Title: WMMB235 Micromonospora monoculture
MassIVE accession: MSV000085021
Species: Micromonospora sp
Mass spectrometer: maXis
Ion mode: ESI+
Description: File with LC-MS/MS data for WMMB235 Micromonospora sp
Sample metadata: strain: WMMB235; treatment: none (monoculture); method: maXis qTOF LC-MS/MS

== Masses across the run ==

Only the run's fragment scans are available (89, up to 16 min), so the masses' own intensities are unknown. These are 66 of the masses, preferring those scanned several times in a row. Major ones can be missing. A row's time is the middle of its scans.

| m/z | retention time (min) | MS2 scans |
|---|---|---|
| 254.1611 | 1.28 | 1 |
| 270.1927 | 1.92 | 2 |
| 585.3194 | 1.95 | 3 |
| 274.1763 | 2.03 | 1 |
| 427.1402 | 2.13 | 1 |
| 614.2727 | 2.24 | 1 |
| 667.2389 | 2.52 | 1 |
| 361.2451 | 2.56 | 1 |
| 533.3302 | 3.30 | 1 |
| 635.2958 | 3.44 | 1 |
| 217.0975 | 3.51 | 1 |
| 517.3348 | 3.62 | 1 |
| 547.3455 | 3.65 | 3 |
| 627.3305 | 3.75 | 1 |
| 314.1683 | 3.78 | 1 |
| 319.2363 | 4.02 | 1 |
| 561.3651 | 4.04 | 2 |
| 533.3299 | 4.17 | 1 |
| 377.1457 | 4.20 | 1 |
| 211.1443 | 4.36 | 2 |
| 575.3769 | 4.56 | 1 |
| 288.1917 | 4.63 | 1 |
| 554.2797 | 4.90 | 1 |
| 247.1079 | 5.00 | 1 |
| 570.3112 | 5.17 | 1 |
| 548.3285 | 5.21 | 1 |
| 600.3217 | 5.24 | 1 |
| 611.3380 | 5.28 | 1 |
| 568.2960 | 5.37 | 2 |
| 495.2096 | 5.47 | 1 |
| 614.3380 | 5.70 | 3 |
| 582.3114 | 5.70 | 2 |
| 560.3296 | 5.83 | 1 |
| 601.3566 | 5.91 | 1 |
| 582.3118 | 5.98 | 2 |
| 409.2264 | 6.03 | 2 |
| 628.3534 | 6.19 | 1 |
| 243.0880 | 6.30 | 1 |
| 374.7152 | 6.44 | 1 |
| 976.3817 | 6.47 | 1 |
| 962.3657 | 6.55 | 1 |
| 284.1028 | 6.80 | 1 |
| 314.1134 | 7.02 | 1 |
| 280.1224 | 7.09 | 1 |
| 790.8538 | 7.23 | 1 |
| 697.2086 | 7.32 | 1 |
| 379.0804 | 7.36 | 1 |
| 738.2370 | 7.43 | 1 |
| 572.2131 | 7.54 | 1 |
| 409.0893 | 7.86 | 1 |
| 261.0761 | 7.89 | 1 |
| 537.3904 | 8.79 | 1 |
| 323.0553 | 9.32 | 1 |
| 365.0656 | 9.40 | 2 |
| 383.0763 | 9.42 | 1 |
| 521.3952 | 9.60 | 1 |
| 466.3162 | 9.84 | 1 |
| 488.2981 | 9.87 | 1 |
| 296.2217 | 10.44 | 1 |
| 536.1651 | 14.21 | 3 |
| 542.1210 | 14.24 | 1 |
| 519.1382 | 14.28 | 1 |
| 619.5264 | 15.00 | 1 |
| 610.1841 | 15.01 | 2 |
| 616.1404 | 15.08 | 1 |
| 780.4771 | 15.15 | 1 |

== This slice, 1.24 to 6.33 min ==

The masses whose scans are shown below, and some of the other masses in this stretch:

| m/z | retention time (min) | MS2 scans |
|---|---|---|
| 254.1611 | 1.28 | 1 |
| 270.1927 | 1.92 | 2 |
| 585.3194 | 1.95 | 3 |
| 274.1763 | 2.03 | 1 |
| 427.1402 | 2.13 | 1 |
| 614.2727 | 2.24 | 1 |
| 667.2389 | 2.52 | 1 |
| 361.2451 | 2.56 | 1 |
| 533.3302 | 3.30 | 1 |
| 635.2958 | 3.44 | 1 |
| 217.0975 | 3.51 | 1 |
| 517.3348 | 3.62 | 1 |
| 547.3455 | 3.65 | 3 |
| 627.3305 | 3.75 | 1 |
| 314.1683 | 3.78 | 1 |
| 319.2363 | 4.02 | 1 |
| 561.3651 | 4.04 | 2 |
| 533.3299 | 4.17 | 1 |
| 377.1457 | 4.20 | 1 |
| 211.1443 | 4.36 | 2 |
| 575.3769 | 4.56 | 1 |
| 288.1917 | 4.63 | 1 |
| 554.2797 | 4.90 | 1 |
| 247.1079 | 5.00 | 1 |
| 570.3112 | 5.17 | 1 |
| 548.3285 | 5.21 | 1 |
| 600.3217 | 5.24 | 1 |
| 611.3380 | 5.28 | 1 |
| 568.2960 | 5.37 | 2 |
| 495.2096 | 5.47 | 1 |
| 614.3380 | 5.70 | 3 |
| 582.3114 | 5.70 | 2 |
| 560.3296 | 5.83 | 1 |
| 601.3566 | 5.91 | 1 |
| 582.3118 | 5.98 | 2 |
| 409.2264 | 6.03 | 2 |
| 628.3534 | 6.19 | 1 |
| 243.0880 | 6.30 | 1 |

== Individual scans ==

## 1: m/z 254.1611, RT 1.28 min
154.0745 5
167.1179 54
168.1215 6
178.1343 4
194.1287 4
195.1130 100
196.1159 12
Tentatively Verpacamide A, NC(N)=NCCCC1NC(=O)C2CCCN2C1=O or a related isomer (C11H19N5O2, [M+H]+). Class: Carboxylic acids and derivatives.
Fragment ions:
  167.1179: C9H15N2O+
  194.1287: C10H16N3O+
  195.1130: C10H15N2O2+

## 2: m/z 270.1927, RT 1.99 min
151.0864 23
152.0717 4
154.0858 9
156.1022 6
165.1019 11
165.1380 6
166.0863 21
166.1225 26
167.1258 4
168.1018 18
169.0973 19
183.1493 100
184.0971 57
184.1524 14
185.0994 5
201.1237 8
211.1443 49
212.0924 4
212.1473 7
Ion C12H24N5O2+, likely [M+H]+ of C12H23N5O2; structure open. A better scan would help confirm this.
Fragment ions:
  151.0864: C8H11N2O+
  154.0858: C8H12NO2+
  156.1022: C8H14NO2+
  165.1019: C9H13N2O+
  165.1380: C10H17N2+
  166.0863: C9H12NO2+
  166.1225: C10H16NO+
  168.1018: C9H14NO2+
  169.0973: C8H13N2O2+
  183.1493: C10H19N2O+
  211.1443: C11H19N2O2+
Structure candidates for C12H23N5O2 [M+H]+, most likely first:
  0.37 cyclo(L-Leu-Arg), CC(C)CC1NC(=O)C(CCCNC(=N)N)NC1=O
  0.06 CCC(C)C1NC(=O)C(CCCNC(=N)N)NC1=O (in silico)
  0.57 other

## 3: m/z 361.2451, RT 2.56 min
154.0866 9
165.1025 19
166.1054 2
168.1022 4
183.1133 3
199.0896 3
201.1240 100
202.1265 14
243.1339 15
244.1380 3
Likely CC(=O)N(O)CCCCCNC(=O)CCC(=O)N(O)CCCCCN (C16H32N4O5, [M+H]+).
Fragment ions:
  154.0866: C8H12NO2+
  165.1025: C9H13N2O+
  201.1240: C9H17N2O3+
  243.1339: C11H19N2O4+
Structure candidates for C16H32N4O5 [M+H]+, most likely first:
  0.72 CC(=O)N(O)CCCCCNC(=O)CCC(=O)N(O)CCCCCN
  0.28 other

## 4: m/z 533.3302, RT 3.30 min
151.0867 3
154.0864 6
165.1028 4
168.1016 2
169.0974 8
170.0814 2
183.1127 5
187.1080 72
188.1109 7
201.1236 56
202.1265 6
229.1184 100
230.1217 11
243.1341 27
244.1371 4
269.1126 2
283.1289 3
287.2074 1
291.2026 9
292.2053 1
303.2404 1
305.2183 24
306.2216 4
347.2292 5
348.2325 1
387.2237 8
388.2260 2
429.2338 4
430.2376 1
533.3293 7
Ion C23H45N6O8+, likely [M+H]+ of C23H44N6O8; structure open. Class: Fatty Acyls.
Fragment ions:
  154.0864: C8H12NO2+
  169.0974: C8H13N2O2+
  183.1127: C9H15N2O2+
  187.1080: C8H15N2O3+
  201.1236: C9H17N2O3+
  229.1184: C10H17N2O4+
  243.1341: C11H19N2O4+
  291.2026: C12H27N4O4+
  305.2183: C13H29N4O4+
  347.2292: C15H31N4O5+
  387.2237: C17H31N4O6+
  429.2338: C19H33N4O7+
  533.3293: C23H45N6O8+ precursor

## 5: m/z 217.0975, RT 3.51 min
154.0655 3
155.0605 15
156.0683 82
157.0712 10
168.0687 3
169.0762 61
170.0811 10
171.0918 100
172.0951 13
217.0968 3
Ion C12H13N2O2+, likely [M+H]+ of C12H12N2O2; structure open.
Fragment ions:
  155.0605: C10H7N2+
  156.0683: C10H8N2+•
  169.0762: C11H9N2+
  171.0918: C11H11N2+
  217.0968: C12H13N2O2+ precursor
Structure candidates for C12H12N2O2 [M+H]+, most likely first:
  0.20 O=C(O)C1CCC2=Nc3ccccc3CN21
  0.06 O=C(O)C1CCCn2c1nc1ccccc12
  0.03 O=C(O)Cc1nc2cccc3c2n1CCC3
  0.71 other

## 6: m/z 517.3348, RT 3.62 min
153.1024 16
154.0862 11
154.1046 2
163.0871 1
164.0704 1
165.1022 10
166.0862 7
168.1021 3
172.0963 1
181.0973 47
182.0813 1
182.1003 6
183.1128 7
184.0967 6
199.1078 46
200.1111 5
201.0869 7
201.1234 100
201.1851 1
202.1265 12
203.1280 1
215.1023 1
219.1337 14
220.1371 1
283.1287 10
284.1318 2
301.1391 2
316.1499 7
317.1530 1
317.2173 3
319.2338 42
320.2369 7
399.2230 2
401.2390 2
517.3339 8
Tentatively abloxime / IC202C, NCCCCCN(O)C(=O)CCC(=O)NCCCCCN(O)C(=O)CCC(=O)NCCCCC=NO or a related isomer (C23H44N6O7, [M+H]+).
Fragment ions:
  153.1024: C8H13N2O+
  154.0862: C8H12NO2+
  165.1022: C9H13N2O+
  166.0862: C9H12NO2+
  181.0973: C9H13N2O2+
  183.1128: C9H15N2O2+
  184.0967: C9H14NO3+
  199.1078: C9H15N2O3+
  201.0869: C8H13N2O4+
  201.1234: C9H17N2O3+
  219.1337: C9H19N2O4+
  283.1287: C13H19N2O5+
  316.1499: C13H22N3O6+
  319.2338: C14H31N4O4+
  517.3339: C23H45N6O7+ precursor

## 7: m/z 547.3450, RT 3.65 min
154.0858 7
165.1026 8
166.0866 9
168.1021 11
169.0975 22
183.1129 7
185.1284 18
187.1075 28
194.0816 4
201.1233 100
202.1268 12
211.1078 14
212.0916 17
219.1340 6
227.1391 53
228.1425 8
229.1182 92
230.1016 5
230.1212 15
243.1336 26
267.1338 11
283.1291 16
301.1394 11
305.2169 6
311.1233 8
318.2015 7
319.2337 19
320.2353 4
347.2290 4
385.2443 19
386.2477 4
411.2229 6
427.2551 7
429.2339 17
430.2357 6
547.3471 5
Ion C24H47N6O8+, likely [M+H]+ of C24H46N6O8; structure open. Class: Fatty Acyls.
Fragment ions:
  154.0858: C8H12NO2+
  165.1026: C9H13N2O+
  166.0866: C9H12NO2+
  168.1021: C9H14NO2+
  169.0975: C8H13N2O2+
  183.1129: C9H15N2O2+
  185.1284: C9H17N2O2+
  187.1075: C8H15N2O3+
  194.0816: C10H12NO3+
  201.1233: C9H17N2O3+
  211.1078: C10H15N2O3+
  212.0916: C10H14NO4+
  219.1340: C9H19N2O4+
  227.1391: C11H19N2O3+
  229.1182: C10H17N2O4+
  230.1016: C10H16NO5+
  243.1336: C11H19N2O4+
  267.1338: C13H19N2O4+
  301.1394: C13H21N2O6+
  318.2015: C14H28N3O5+
  319.2337: C14H31N4O4+
  347.2290: C15H31N4O5+
  385.2443: C18H33N4O5+
  427.2551: C20H35N4O6+
  429.2339: C19H33N4O7+
  547.3471: C24H47N6O8+ precursor
Structure candidates for C24H46N6O8 [M+H]+, most likely first:
  0.09 CC(=O)N(O)CCCCN=C(O)CCC(=O)N(O)CCCCCN=C(O)CCC(=O)N(O)CCCCCN
  0.06 NCCCCCN(O)C(=O)CCC(=O)NCCCCCN(O)C(=O)CCC(=O)NCCCCCN(O)C=O
  0.03 CC(=O)N(O)CCCCCNC(=O)CCC(=O)N(O)CCCCCNC(=O)CCC(=O)N(O)CCCCN
  0.82 other

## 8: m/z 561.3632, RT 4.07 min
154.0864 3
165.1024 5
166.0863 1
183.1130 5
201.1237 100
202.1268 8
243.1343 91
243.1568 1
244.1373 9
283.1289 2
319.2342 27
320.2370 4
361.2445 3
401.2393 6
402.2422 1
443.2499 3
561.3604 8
Likely deferoxamine, CC(=O)N(O)CCCCCNC(=O)CCC(=O)N(O)CCCCCNC(=O)CCC(=O)N(O)CCCCCN (C25H48N6O8, [M+H]+). Class: Fatty Acyls.
Fragment ions:
  165.1024: C9H13N2O+
  183.1130: C9H15N2O2+
  201.1237: C9H17N2O3+
  319.2342: C14H31N4O4+
  401.2393: C18H33N4O6+
  561.3604: C25H49N6O8+ precursor
Structure candidates for C25H48N6O8 [M+H]+, most likely first:
  0.86 deferoxamine, CC(=O)N(O)CCCCCNC(=O)CCC(=O)N(O)CCCCCNC(=O)CCC(=O)N(O)CCCCCN
  0.14 other

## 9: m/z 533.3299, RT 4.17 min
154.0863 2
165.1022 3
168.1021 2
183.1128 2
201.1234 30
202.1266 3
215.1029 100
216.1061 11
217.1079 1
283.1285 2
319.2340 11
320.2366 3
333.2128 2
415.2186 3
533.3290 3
Ion C23H45N6O8+, likely [M+H]+ of C23H44N6O8; structure open. Class: Fatty Acyls.
Fragment ions:
  201.1234: C9H17N2O3+
  215.1029: C9H15N2O4+
  319.2340: C14H31N4O4+
  533.3290: C23H45N6O8+ precursor

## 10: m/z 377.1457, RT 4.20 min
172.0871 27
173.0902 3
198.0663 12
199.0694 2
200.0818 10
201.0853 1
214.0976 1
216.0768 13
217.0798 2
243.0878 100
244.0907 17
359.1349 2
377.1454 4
Riboflavin, Cc1cc2nc3c(=O)[nH]c(=O)nc-3n(CC(O)C(O)C(O)CO)c2cc1C; C17H20N4O6, [M+H]+. No standard was run.
Fragment ions:
  172.0871: C10H10N3+
  198.0663: C11H8N3O+
  200.0818: C11H10N3O+
  216.0768: C11H10N3O2+
  243.0878: C12H11N4O2+
  377.1454: C17H21N4O6+ precursor
Structure candidates for C17H20N4O6 [M+H]+, most likely first:
  0.95 Riboflavin, Cc1cc2nc3c(=O)[nH]c(=O)nc-3n(CC(O)C(O)C(O)CO)c2cc1C
  0.05 other

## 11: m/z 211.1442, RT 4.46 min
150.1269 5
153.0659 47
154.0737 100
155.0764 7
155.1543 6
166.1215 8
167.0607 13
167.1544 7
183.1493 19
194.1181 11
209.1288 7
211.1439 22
[M+H]+ of C11H18N2O2; probably Cyclo(proline-leucine), CC(C)CC1NC(=O)C2CCCN2C1=O or a near isomer.
Fragment ions:
  150.1269: C10H16N+
  153.0659: C7H9N2O2+
  154.0737: C7H10N2O2+•
  155.1543: C9H19N2+
  167.1544: C10H19N2+
  183.1493: C10H19N2O+
  194.1181: C11H16NO2+
  211.1439: C11H19N2O2+ precursor

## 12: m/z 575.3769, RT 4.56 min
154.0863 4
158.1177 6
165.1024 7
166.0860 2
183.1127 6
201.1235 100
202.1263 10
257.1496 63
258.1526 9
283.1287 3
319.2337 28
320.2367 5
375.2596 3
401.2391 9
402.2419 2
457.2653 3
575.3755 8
Ion C26H51N6O8+, likely [M+H]+ of C26H50N6O8; structure open. Class: Fatty Acyls.
Fragment ions:
  158.1177: C8H16NO2+
  165.1024: C9H13N2O+
  183.1127: C9H15N2O2+
  201.1235: C9H17N2O3+
  257.1496: C12H21N2O4+
  319.2337: C14H31N4O4+
  401.2391: C18H33N4O6+
  575.3755: C26H51N6O8+ precursor
Structure candidates for C26H50N6O8 [M+H]+, most likely first:
  0.48 CCC(=O)N(O)CCCCCNC(=O)CCC(=O)N(O)CCCCCNC(=O)CCC(=O)N(O)CCCCCN
  0.04 CC(=O)N(O)CCCCCCNC(=O)CCC(=O)N(O)CCCCCNC(=O)CCC(=O)N(O)CCCCCN (in silico)
  0.48 other

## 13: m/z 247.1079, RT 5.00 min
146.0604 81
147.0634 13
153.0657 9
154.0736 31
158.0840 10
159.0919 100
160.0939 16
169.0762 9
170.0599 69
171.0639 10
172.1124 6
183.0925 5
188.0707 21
Likely N-Acetyltryptophan, CC(=O)NC(Cc1c[nH]c2ccccc12)C(=O)O (C13H14N2O3, [M+H]+).
Fragment ions:
  146.0604: C9H8NO+
  153.0657: C7H9N2O2+
  154.0736: C7H10N2O2+•
  159.0919: C10H11N2+ tryptophan immonium
  169.0762: C11H9N2+
  170.0599: C11H8NO+
  172.1124: C12H14N+
  183.0925: C12H11N2+
  188.0707: C11H10NO2+
Structure candidates for C13H14N2O3 [M+H]+, most likely first:
  0.89 N-Acetyltryptophan, CC(=O)NC(Cc1c[nH]c2ccccc12)C(=O)O
  0.11 other

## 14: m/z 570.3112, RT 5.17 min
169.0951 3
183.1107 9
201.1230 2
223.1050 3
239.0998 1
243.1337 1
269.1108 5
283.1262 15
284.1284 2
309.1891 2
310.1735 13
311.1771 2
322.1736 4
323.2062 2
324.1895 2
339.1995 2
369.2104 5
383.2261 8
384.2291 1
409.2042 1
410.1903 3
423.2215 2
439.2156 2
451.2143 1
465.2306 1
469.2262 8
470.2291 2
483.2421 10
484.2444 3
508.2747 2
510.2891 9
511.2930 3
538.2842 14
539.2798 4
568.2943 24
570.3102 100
Tentative composition C24H45N5NaO9+.
Fragment ions:
  169.0951: C6H14N2NaO2+
  183.1107: C7H16N2NaO2+
  201.1230: C9H17N2O3+
  223.1050: C9H16N2NaO3+
  239.0998: C9H16N2NaO4+
  243.1337: C11H19N2O4+
  269.1108: C10H18N2NaO5+
  283.1262: C11H20N2NaO5+
  309.1891: C13H26N4NaO3+
  310.1735: C13H25N3NaO4+
  322.1736: C14H25N3NaO4+
  324.1895: C14H27N3NaO4+
  339.1995: C14H28N4NaO4+
  409.2042: C17H30N4NaO6+
  410.1903: C17H29N3NaO7+
  423.2215: C18H32N4NaO6+
  439.2156: C18H32N4NaO7+
  465.2306: C20H34N4NaO7+
  469.2262: C19H34N4NaO8+
  483.2421: C20H36N4NaO8+
  510.2891: C22H41N5NaO7+
  538.2842: C23H41N5NaO8+
  570.3102: C24H45N5NaO9+ precursor

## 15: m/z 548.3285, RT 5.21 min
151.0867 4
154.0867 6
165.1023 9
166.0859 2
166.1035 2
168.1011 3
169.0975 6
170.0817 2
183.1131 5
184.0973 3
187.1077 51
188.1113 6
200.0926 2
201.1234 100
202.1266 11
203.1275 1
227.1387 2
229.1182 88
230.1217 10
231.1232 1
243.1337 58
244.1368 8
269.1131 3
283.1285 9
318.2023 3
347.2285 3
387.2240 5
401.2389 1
Tentative composition C24H46N5O9+.
Fragment ions:
  151.0867: C8H11N2O+
  154.0867: C8H12NO2+
  165.1023: C9H13N2O+
  169.0975: C8H13N2O2+
  183.1131: C9H15N2O2+
  187.1077: C8H15N2O3+
  201.1234: C9H17N2O3+
  229.1182: C10H17N2O4+
  243.1337: C11H19N2O4+
  283.1285: C13H19N2O5+
  387.2240: C17H31N4O6+

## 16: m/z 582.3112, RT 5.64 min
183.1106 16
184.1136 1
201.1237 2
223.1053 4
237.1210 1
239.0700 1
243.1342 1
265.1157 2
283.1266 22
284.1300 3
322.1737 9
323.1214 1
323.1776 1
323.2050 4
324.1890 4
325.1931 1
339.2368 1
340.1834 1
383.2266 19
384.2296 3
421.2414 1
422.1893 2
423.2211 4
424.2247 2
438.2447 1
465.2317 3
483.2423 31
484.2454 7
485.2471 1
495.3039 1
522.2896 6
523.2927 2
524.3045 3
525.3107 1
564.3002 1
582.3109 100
Tentative composition C25H45N5NaO9+.
Fragment ions:
  183.1106: C7H16N2NaO2+
  201.1237: C9H17N2O3+
  223.1053: C9H16N2NaO3+
  243.1342: C11H19N2O4+
  265.1157: C11H18N2NaO4+
  283.1266: C11H20N2NaO5+
  322.1737: C14H25N3NaO4+
  323.2050: C14H28N4NaO3+
  324.1890: C14H27N3NaO4+
  423.2211: C18H32N4NaO6+
  465.2317: C20H34N4NaO7+
  483.2423: C20H36N4NaO8+
  522.2896: C23H41N5NaO7+
  524.3045: C23H43N5NaO7+
  582.3109: C25H45N5NaO9+ precursor

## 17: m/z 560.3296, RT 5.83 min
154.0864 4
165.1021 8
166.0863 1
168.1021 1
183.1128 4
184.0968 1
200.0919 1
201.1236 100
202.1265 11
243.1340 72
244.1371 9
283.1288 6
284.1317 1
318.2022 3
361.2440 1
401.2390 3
Ion C25H46N5O9+, likely [M+H]+ of C25H45N5O9; structure open.
Fragment ions:
  154.0864: C8H12NO2+
  165.1021: C9H13N2O+
  183.1128: C9H15N2O2+
  201.1236: C9H17N2O3+
  243.1340: C11H19N2O4+
  283.1288: C13H19N2O5+
Structure candidates for C25H45N5O9 [M+H]+, most likely first:
  0.09 CC(=O)N(O)CCCCCNC(=O)CCC(=O)N(O)CCCCCNC(=O)CCC(=O)N(O)CCCCC=O (in silico)
  0.03 CC(=O)N(O)CCCCCNC(=O)CCC(=O)N(O)CCCCCNC(=O)CCC(=O)NC(C(=O)O)C(C)C (in silico)
  0.88 other

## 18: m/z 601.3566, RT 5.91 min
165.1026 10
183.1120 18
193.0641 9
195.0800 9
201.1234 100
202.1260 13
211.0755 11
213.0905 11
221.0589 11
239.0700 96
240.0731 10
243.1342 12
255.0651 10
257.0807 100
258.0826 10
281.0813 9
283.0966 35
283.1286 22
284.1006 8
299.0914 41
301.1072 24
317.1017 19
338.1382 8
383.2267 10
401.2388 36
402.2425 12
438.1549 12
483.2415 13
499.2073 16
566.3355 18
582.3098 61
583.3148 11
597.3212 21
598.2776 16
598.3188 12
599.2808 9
Tentatively deferrioxamine E, O=C1CCC(O)=NCCCCCN(O)C(=O)CCC(O)=NCCCCCN(O)C(=O)CCC(O)=NCCCCCN1O (C27H48N6O9, [M+H]+).
Fragment ions:
  165.1026: C9H13N2O+
  183.1120: C9H15N2O2+
  193.0641: C14H9O+
  195.0800: C14H11O+
  201.1234: C9H17N2O3+
  211.0755: C14H11O2+
  213.0905: C14H13O2+
  221.0589: C15H9O2+
  239.0700: C15H11O3+
  243.1342: C11H19N2O4+
  255.0651: C15H11O4+
  257.0807: C15H13O4+
  283.0966: C17H15O4+
  283.1286: C13H19N2O5+
  299.0914: C17H15O5+
  317.1017: C17H17O6+
  383.2267: C17H35O9+
  401.2388: C18H33N4O6+
Structure candidates for C27H48N6O9 [M+H]+, most likely first:
  0.58 deferrioxamine E, O=C1CCC(O)=NCCCCCN(O)C(=O)CCC(O)=NCCCCCN(O)C(=O)CCC(O)=NCCCCCN1O
  0.42 other

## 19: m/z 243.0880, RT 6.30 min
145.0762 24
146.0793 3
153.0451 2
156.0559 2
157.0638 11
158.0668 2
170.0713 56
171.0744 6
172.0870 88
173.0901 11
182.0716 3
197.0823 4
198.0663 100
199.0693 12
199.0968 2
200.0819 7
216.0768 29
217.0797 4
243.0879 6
lumichrome, Cc1cc2nc3[nH]c(=O)[nH]c(=O)c3nc2cc1C; C12H10N4O2, [M+H]+. No standard was run.
Fragment ions:
  145.0762: C9H9N2+
  170.0713: C10H8N3+
  172.0870: C10H10N3+
  198.0663: C11H8N3O+
  200.0819: C11H10N3O+
  216.0768: C11H10N3O2+
  243.0879: C12H11N4O2+ precursor
Structure candidates for C12H10N4O2 [M+H]+, most likely first:
  0.93 lumichrome, Cc1cc2nc3[nH]c(=O)[nH]c(=O)c3nc2cc1C
  0.07 other

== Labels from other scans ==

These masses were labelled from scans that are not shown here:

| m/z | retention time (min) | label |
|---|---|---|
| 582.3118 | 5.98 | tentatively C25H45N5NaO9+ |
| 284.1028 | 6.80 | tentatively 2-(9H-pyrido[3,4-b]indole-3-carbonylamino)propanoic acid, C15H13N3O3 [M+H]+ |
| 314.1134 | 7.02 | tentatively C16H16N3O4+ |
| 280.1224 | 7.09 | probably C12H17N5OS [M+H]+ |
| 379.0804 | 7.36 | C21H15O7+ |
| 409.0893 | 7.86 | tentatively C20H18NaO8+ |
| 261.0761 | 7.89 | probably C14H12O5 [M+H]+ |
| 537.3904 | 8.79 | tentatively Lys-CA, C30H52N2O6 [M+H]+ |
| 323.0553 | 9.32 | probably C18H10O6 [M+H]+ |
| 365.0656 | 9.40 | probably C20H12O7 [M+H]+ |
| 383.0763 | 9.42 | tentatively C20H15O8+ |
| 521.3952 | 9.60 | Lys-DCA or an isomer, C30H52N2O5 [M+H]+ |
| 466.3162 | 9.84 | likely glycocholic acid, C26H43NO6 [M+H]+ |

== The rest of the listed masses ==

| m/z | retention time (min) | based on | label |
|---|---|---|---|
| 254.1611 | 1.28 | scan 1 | tentatively Verpacamide A or an isomer, C11H19N5O2 [M+H]+ |
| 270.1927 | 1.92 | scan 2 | probably C12H23N5O2 [M+H]+ |
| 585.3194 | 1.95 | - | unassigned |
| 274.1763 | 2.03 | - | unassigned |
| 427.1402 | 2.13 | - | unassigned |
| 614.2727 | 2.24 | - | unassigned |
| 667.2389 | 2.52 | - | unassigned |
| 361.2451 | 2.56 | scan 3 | likely CC(=O)N(O)CCCCCNC(=O)CCC(=O)N(O)CCCCCN, C16H32N4O5 [M+H]+ |
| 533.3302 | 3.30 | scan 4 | probably C23H44N6O8 [M+H]+ |
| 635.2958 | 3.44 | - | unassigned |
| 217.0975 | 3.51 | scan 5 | probably C12H12N2O2 [M+H]+ |
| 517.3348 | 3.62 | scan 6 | tentatively abloxime / IC202C or an isomer, C23H44N6O7 [M+H]+ |
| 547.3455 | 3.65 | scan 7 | probably C24H46N6O8 [M+H]+ |
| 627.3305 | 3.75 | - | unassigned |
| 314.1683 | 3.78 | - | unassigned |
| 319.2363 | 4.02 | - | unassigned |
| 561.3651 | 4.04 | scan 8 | likely deferoxamine, C25H48N6O8 [M+H]+ |
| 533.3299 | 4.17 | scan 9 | probably C23H44N6O8 [M+H]+ |
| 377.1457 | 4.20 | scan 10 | Riboflavin, C17H20N4O6 [M+H]+ |
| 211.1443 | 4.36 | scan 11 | likely Cyclo(proline-leucine) or an isomer, C11H18N2O2 [M+H]+ |
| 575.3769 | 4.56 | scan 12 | probably C26H50N6O8 [M+H]+ |
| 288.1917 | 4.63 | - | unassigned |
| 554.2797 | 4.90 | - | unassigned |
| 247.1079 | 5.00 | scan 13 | likely N-Acetyltryptophan, C13H14N2O3 [M+H]+ |
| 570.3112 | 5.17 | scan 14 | tentatively C24H45N5NaO9+ |
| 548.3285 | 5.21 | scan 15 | tentatively C24H46N5O9+ |
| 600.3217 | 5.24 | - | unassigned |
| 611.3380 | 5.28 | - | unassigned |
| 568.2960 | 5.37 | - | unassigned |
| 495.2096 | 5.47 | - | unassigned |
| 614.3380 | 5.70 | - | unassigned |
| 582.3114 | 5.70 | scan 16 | tentatively C25H45N5NaO9+ |
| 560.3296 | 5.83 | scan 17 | probably C25H45N5O9 [M+H]+ |
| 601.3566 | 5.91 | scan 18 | tentatively deferrioxamine E, C27H48N6O9 [M+H]+ |
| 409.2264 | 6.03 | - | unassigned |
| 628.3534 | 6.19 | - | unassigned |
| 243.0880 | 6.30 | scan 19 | lumichrome, C12H10N4O2 [M+H]+ |
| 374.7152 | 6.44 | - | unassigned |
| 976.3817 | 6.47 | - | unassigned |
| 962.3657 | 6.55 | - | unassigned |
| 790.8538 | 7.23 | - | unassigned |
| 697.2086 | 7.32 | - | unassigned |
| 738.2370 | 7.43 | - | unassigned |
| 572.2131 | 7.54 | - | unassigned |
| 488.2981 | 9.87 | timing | probably [M+Na]+ of the molecule that gives 466.3162 (likely glycocholic acid) |
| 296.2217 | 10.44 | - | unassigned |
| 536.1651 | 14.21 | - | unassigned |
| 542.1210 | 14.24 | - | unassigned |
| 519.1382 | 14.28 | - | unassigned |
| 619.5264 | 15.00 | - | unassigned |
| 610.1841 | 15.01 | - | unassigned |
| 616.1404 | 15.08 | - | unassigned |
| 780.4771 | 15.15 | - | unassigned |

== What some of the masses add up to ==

- At 9.84 min, 2 masses probably come from one molecule, likely glycocholic acid (C26H43NO6): 466.3162 [M+H]+ and 488.2981 [M+Na]+.